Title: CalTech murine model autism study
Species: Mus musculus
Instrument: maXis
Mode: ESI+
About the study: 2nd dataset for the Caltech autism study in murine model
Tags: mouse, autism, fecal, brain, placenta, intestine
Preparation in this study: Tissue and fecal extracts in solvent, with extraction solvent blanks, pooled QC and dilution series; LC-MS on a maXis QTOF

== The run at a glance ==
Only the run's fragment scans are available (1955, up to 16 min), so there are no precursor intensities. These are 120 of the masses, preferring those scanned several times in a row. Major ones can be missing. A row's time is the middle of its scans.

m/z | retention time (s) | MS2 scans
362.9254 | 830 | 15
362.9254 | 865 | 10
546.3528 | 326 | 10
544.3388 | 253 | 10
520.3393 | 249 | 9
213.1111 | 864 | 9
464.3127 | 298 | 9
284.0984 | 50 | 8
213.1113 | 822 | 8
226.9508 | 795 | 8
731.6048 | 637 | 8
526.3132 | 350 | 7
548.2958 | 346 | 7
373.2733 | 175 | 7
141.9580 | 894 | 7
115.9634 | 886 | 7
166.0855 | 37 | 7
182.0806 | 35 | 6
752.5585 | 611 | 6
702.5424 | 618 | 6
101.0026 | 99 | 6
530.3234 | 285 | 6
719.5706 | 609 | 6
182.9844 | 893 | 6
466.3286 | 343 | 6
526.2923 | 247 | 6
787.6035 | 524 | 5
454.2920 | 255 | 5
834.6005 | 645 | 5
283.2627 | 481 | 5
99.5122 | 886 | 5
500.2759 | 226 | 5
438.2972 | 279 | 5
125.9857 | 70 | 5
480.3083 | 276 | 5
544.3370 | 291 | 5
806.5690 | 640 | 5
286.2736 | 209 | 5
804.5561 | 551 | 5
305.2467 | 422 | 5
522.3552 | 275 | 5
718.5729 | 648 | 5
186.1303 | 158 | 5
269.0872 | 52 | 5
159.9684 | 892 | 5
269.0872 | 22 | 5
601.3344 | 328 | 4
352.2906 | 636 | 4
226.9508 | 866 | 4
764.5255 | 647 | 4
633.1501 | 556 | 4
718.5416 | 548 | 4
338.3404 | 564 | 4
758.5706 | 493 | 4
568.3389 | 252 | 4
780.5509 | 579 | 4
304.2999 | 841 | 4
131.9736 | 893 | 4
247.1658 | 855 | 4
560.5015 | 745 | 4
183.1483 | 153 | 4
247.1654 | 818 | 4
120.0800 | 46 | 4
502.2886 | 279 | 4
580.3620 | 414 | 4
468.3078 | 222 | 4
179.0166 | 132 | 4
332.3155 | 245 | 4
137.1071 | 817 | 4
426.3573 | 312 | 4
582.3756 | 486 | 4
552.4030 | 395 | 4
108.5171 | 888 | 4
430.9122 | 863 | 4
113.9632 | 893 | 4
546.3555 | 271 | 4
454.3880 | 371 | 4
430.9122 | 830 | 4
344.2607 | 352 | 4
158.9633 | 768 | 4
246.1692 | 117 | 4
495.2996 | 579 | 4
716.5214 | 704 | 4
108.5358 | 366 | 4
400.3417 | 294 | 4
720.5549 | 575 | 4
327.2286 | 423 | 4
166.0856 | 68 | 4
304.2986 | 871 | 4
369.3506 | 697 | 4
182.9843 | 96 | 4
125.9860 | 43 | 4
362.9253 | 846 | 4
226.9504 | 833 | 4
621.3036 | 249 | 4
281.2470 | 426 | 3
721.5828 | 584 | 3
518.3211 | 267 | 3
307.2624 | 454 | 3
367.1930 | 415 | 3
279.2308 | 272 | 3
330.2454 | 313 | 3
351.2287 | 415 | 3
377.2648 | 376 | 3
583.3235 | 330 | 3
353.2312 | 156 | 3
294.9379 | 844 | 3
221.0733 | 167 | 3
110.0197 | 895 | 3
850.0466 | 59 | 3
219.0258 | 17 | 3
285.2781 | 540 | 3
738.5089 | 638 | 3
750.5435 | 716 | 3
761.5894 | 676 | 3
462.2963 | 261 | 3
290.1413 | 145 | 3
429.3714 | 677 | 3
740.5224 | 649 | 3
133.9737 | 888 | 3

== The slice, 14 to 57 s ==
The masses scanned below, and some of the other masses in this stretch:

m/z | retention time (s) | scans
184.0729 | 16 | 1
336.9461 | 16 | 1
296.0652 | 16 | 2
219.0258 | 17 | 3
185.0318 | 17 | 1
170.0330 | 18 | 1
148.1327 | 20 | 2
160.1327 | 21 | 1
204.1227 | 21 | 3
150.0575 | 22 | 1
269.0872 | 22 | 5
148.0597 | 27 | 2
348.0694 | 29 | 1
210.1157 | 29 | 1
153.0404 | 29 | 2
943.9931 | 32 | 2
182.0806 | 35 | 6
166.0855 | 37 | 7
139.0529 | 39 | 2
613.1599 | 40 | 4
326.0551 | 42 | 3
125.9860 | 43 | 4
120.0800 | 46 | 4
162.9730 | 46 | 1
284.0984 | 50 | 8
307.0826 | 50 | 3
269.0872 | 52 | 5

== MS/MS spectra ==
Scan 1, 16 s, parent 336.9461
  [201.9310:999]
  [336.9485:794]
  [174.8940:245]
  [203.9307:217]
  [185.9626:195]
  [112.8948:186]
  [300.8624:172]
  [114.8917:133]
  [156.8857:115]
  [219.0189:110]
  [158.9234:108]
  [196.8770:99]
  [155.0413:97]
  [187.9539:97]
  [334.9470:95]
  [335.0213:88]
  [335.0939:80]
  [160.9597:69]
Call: Likely inorganic or metal-containing ion.

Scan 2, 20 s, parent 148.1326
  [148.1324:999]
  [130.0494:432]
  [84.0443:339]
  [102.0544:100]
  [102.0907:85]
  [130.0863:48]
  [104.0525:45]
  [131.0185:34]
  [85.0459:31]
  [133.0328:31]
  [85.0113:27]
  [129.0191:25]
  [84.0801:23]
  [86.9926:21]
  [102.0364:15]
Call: Neutral losses: C2H6O to 102.0907.

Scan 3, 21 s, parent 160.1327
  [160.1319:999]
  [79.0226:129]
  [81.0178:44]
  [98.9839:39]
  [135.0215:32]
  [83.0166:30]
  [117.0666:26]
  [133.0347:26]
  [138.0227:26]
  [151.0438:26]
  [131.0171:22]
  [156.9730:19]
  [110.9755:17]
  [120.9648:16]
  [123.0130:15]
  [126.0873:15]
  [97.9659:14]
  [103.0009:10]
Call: Tentative composition C8H18NO2+. A better scan would help confirm this.

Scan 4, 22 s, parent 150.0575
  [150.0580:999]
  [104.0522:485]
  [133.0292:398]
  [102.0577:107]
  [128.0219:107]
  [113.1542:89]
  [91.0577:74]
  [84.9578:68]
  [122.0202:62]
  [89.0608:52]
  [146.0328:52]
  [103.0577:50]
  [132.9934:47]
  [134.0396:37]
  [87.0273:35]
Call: Neutral losses: CH2O2 to 104.0522. Peaks explained: 104.0522 C4H10NS+, 91.0577 C4H11S+. Likely Methionine, CSCCC(N)C(=O)O (C5H11NO2S, [M+H]+).

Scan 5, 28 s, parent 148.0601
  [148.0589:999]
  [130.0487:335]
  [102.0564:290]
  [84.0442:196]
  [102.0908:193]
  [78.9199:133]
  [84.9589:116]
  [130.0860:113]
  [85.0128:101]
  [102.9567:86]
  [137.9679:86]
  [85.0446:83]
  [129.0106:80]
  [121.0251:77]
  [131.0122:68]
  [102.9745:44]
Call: Neutral losses: H2O to 130.0487, CH2O2 + H2O to 84.0442. C5H10NO4+; most likely C5H9NO4 as [M+H]+. No structure assigned.

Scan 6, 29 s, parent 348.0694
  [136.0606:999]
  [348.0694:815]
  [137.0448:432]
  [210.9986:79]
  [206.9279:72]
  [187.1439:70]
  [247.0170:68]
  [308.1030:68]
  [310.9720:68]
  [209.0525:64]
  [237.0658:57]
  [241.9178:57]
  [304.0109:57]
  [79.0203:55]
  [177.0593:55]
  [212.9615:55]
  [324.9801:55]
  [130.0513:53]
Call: [M+H]+ of C10H14N5O7P; a weak lead is adenosine 5'-monophosphate, Nc1ncnc2c1ncn2C1OC(COP(=O)(O)O)C(O)C1O or something close to it.
Chance of each structure for C10H14N5O7P [M+H]+:
  adenosine 5'-monophosphate, Nc1ncnc2c1ncn2C1OC(COP(=O)(O)O)C(O)C1O 0.26
  2'-Adenylic acid, Nc1ncnc2c1ncn2C1OC(CO)C(O)C1OP(=O)(O)O 0.17
  3'-AMP, Nc1ncnc2c1ncn2C1OC(CO)C(OP(=O)(O)O)C1O 0.05
  N=c1ncn(C2OC(COP(=O)(O)O)C(O)C2O)c2nc[nH]c12 0.03
  something else 0.49

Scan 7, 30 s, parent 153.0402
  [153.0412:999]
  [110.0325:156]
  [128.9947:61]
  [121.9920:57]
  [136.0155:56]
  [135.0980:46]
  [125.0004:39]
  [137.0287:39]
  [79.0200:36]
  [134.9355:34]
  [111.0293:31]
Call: Neutral losses: C2H2O to 111.0293. Tentative composition C5H5N4O2+.

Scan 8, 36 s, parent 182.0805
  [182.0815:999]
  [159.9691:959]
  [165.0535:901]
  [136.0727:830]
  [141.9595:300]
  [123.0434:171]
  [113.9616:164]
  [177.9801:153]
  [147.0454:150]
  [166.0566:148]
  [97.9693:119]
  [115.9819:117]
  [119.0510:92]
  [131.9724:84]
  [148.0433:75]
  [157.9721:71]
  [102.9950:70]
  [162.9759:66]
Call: Neutral losses: NH3 to 165.0535. The ion is C9H12NO3+.

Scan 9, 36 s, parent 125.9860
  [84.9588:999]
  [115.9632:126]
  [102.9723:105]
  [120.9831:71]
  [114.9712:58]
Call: Probably not a sample metabolite as such: calcium adduct ion, CaC3H4NO2+.

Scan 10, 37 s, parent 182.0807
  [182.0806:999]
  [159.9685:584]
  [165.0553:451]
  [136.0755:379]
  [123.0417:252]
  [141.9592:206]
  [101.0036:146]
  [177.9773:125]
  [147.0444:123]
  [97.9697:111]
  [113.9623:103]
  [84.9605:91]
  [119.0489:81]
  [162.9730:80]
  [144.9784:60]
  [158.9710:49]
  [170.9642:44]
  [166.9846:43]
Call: Neutral losses: H2O + NH3 to 147.0444, CH2O2 to 136.0755. The ion is C9H12NO3+.

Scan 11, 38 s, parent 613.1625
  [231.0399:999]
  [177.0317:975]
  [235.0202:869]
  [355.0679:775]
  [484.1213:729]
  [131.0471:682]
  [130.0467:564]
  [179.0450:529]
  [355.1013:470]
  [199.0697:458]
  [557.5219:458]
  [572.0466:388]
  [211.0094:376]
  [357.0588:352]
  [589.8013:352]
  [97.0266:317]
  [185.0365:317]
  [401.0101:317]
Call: Neutral losses: C5H7NO3 to 484.1213.

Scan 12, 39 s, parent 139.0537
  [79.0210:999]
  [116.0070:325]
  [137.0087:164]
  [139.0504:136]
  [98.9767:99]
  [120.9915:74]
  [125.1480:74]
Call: C3H11N2O2S+; most likely C3H10N2O2S as [M+H]+. No structure assigned. A better scan would help confirm this.

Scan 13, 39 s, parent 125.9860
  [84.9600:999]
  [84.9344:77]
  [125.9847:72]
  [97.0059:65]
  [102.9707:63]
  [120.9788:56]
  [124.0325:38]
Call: Probably not a sample metabolite as such: calcium adduct ion, CaC3H4NO2+.

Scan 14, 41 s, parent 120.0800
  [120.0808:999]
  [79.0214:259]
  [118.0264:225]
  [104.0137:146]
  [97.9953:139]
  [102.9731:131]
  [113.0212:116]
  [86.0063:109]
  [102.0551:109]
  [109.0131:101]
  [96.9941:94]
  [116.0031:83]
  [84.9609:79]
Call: Tentative composition C8H10N+. A better scan would help confirm this.

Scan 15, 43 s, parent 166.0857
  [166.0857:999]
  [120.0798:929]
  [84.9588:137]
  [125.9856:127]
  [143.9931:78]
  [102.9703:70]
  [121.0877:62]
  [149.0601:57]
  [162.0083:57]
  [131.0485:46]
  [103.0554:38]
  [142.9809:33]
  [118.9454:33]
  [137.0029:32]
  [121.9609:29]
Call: Neutral losses: CH2O2 to 120.0798. [M+H]+ of C9H11NO2: Phenylalanine, NC(Cc1ccccc1)C(=O)O. Class: Carboxylic acids and derivatives. A better scan would help confirm this.
Chance of each structure for C9H11NO2 [M+H]+:
  Phenylalanine, NC(Cc1ccccc1)C(=O)O 0.91
  something else 0.09

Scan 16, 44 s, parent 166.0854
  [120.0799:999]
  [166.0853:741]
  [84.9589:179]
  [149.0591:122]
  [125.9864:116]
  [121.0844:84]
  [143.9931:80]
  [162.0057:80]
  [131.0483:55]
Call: Neutral losses: NH3 to 149.0591, CH2O2 to 120.0799. Likely Phenylalanine, NC(Cc1ccccc1)C(=O)O (C9H11NO2, [M+H]+). Class: Carboxylic acids and derivatives. A better scan would help confirm this.
Chance of each structure for C9H11NO2 [M+H]+:
  Phenylalanine, NC(Cc1ccccc1)C(=O)O 0.87
  something else 0.13

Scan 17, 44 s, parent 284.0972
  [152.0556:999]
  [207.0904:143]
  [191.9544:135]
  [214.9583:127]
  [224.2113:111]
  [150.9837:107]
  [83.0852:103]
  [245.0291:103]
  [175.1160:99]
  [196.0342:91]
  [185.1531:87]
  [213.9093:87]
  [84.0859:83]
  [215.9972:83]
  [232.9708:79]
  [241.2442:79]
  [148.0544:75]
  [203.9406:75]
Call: Neutral losses: C5H8O4 to 152.0556. C10H14N5O5+; most likely C10H13N5O5 as [M+H]+. No structure assigned. A better scan would help confirm this.

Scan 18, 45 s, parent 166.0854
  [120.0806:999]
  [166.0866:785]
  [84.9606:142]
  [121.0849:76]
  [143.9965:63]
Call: Neutral losses: CH2O2 to 120.0806. Likely Phenylalanine, NC(Cc1ccccc1)C(=O)O (C9H11NO2, [M+H]+). A better scan would help confirm this.
Chance of each structure for C9H11NO2 [M+H]+:
  Phenylalanine, NC(Cc1ccccc1)C(=O)O 0.82
  something else 0.18

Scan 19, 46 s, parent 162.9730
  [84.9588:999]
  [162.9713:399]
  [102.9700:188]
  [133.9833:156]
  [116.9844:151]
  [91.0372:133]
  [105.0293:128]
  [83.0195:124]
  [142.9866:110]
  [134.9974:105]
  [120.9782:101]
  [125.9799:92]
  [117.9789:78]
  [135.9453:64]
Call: Likely inorganic or metal-containing ion.

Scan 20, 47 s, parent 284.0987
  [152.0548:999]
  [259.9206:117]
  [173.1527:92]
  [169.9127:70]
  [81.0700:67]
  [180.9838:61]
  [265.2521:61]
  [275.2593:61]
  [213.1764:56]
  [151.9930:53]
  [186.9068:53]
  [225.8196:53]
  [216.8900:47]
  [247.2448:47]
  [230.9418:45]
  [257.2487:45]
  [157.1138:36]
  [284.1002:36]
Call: C10H14N5O5+; most likely C10H13N5O5 as [M+H]+. No structure assigned.
Chance of each structure for C10H13N5O5 [M+H]+:
  Guanosine, Nc1nc2c(ncn2C2OC(CO)C(O)C2O)c(=O)[nH]1 0.22
  Crotonoside, Nc1nc(O)nc2c1ncn2C1OC(CO)C(O)C1O 0.03
  something else 0.75

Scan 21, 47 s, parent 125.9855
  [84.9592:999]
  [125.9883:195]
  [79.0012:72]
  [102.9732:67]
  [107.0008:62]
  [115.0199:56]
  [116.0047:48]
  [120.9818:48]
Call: Probably not a sample metabolite as such: calcium adduct ion, CaC3H4NO2+.

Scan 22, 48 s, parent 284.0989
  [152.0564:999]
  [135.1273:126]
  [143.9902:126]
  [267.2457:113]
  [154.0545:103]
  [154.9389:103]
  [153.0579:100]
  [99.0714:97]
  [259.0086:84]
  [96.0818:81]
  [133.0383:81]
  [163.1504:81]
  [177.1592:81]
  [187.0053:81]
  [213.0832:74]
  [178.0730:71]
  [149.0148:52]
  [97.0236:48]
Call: Neutral losses: C5H8O4 to 152.0564. C10H14N5O5+; most likely C10H13N5O5 as [M+H]+. No structure assigned.
Chance of each structure for C10H13N5O5 [M+H]+:
  Guanosine, Nc1nc2c(ncn2C2OC(CO)C(O)C2O)c(=O)[nH]1 0.19
  OCC1OC(n2cnc3c(NO)ncnc32)C(O)C1O 0.05
  something else 0.76

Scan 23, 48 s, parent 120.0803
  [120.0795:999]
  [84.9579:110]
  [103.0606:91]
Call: The ion is C8H10N+. May be an in-source fragment.

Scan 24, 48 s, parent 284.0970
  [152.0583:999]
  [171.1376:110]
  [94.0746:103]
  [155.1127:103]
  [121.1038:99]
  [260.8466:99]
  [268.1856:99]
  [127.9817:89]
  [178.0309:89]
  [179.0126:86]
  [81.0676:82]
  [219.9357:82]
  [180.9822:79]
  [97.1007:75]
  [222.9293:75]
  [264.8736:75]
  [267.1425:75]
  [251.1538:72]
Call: C10H14N5O5+; most likely C10H13N5O5 as [M+H]+. No structure assigned. A better scan would help confirm this.
Chance of each structure for C10H13N5O5 [M+H]+:
  Guanosine, Nc1nc2c(ncn2C2OC(CO)C(O)C2O)c(=O)[nH]1 0.12
  OCC1OC(n2cnc3c(NO)ncnc32)C(O)C1O 0.03
  something else 0.85

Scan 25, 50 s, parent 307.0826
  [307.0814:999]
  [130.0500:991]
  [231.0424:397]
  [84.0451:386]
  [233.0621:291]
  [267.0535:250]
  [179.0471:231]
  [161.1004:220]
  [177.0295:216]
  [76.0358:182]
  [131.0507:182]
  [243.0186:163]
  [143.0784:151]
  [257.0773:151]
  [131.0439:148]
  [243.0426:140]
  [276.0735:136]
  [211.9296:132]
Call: Tentative composition C8H15N6O5S+. May be an in-source fragment.

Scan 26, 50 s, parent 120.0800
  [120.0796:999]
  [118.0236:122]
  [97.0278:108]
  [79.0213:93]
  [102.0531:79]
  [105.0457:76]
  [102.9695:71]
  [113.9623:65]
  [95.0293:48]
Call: The ion is C8H10N+. A better scan would help confirm this.

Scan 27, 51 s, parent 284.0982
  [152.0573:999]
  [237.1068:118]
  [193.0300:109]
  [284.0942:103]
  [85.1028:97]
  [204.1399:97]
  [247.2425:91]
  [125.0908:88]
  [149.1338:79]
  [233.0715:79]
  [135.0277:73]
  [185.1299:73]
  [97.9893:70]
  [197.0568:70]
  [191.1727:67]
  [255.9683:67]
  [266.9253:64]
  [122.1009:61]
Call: C10H14N5O5+; most likely C10H13N5O5 as [M+H]+. No structure assigned. A better scan would help confirm this.
Chance of each structure for C10H13N5O5 [M+H]+:
  Guanosine, Nc1nc2c(ncn2C2OC(CO)C(O)C2O)c(=O)[nH]1 0.09
  Nc1[nH]c(=O)nc2c1ncn2C1(O)C(O)COC1CO 0.03
  something else 0.88

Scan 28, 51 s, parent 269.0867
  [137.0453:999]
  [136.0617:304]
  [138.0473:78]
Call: Neutral losses: C5H8O4 to 137.0453. Likely Inosine, O=c1nc[nH]c2c1ncn2C1OC(CO)C(O)C1O (C10H12N4O5, [M+H]+). Class: Purine nucleosides.
Chance of each structure for C10H12N4O5 [M+H]+:
  Inosine, O=c1nc[nH]c2c1ncn2C1OC(CO)C(O)C1O 0.90
  something else 0.10

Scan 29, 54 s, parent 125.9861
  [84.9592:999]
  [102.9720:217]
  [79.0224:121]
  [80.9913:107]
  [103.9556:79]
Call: Probably not a sample metabolite as such: magnesium adduct ion, MgC3H4NOS+.

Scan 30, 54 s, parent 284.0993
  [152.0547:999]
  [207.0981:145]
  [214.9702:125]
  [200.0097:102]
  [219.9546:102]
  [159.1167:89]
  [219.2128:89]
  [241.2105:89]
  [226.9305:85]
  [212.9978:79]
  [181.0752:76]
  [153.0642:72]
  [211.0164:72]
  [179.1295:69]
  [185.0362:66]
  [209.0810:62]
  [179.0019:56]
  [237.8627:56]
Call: C10H14N5O5+; most likely C10H13N5O5 as [M+H]+. No structure assigned. A better scan would help confirm this.
Chance of each structure for C10H13N5O5 [M+H]+:
  Guanosine, Nc1nc2c(ncn2C2OC(CO)C(O)C2O)c(=O)[nH]1 0.09
  Nc1[nH]c(=O)nc2c1ncn2C1(O)C(O)COC1CO 0.03
  something else 0.88

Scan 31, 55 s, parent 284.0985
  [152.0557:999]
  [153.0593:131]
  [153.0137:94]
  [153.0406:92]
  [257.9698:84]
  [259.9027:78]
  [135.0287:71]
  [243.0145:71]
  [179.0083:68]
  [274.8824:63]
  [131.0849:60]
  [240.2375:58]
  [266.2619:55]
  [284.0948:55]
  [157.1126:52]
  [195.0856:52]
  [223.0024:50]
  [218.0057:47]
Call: Neutral losses: C5H8O4 to 152.0557. C10H14N5O5+; most likely C10H13N5O5 as [M+H]+. No structure assigned. A better scan would help confirm this.
Chance of each structure for C10H13N5O5 [M+H]+:
  Guanosine, Nc1nc2c(ncn2C2OC(CO)C(O)C2O)c(=O)[nH]1 0.09
  Nc1[nH]c(=O)nc2c1ncn2C1(O)C(O)COC1CO 0.03
  something else 0.88

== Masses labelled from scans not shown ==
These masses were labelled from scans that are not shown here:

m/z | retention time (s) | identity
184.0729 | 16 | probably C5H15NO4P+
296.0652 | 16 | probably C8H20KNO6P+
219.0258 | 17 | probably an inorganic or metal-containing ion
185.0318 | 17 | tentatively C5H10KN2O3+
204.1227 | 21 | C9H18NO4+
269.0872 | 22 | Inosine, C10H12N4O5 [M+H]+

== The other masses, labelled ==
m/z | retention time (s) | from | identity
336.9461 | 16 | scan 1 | probably an inorganic or metal-containing ion
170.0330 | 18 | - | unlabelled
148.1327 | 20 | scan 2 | unlabelled
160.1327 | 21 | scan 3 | tentatively C8H18NO2+
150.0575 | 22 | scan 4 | likely Methionine, C5H11NO2S [M+H]+
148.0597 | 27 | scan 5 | probably C5H9NO4 [M+H]+
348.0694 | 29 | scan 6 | tentatively adenosine 5'-monophosphate or an isomer, C10H14N5O7P [M+H]+
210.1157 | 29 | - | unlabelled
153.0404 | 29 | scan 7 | tentatively C5H5N4O2+
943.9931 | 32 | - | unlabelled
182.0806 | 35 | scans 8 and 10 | probably C9H12NO3+
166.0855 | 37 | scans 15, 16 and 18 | likely Phenylalanine, C9H11NO2 [M+H]+
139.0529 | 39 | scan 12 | probably C3H10N2O2S [M+H]+
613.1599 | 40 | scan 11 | unlabelled
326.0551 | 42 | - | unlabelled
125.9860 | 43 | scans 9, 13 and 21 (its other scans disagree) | probably a calcium adduct ion
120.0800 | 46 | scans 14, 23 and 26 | tentatively C8H10N+
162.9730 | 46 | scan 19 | probably an inorganic or metal-containing ion
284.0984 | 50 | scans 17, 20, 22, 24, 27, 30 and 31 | probably C10H13N5O5 [M+H]+
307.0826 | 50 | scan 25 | tentatively C8H15N6O5S+
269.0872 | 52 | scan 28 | likely Inosine, C10H12N4O5 [M+H]+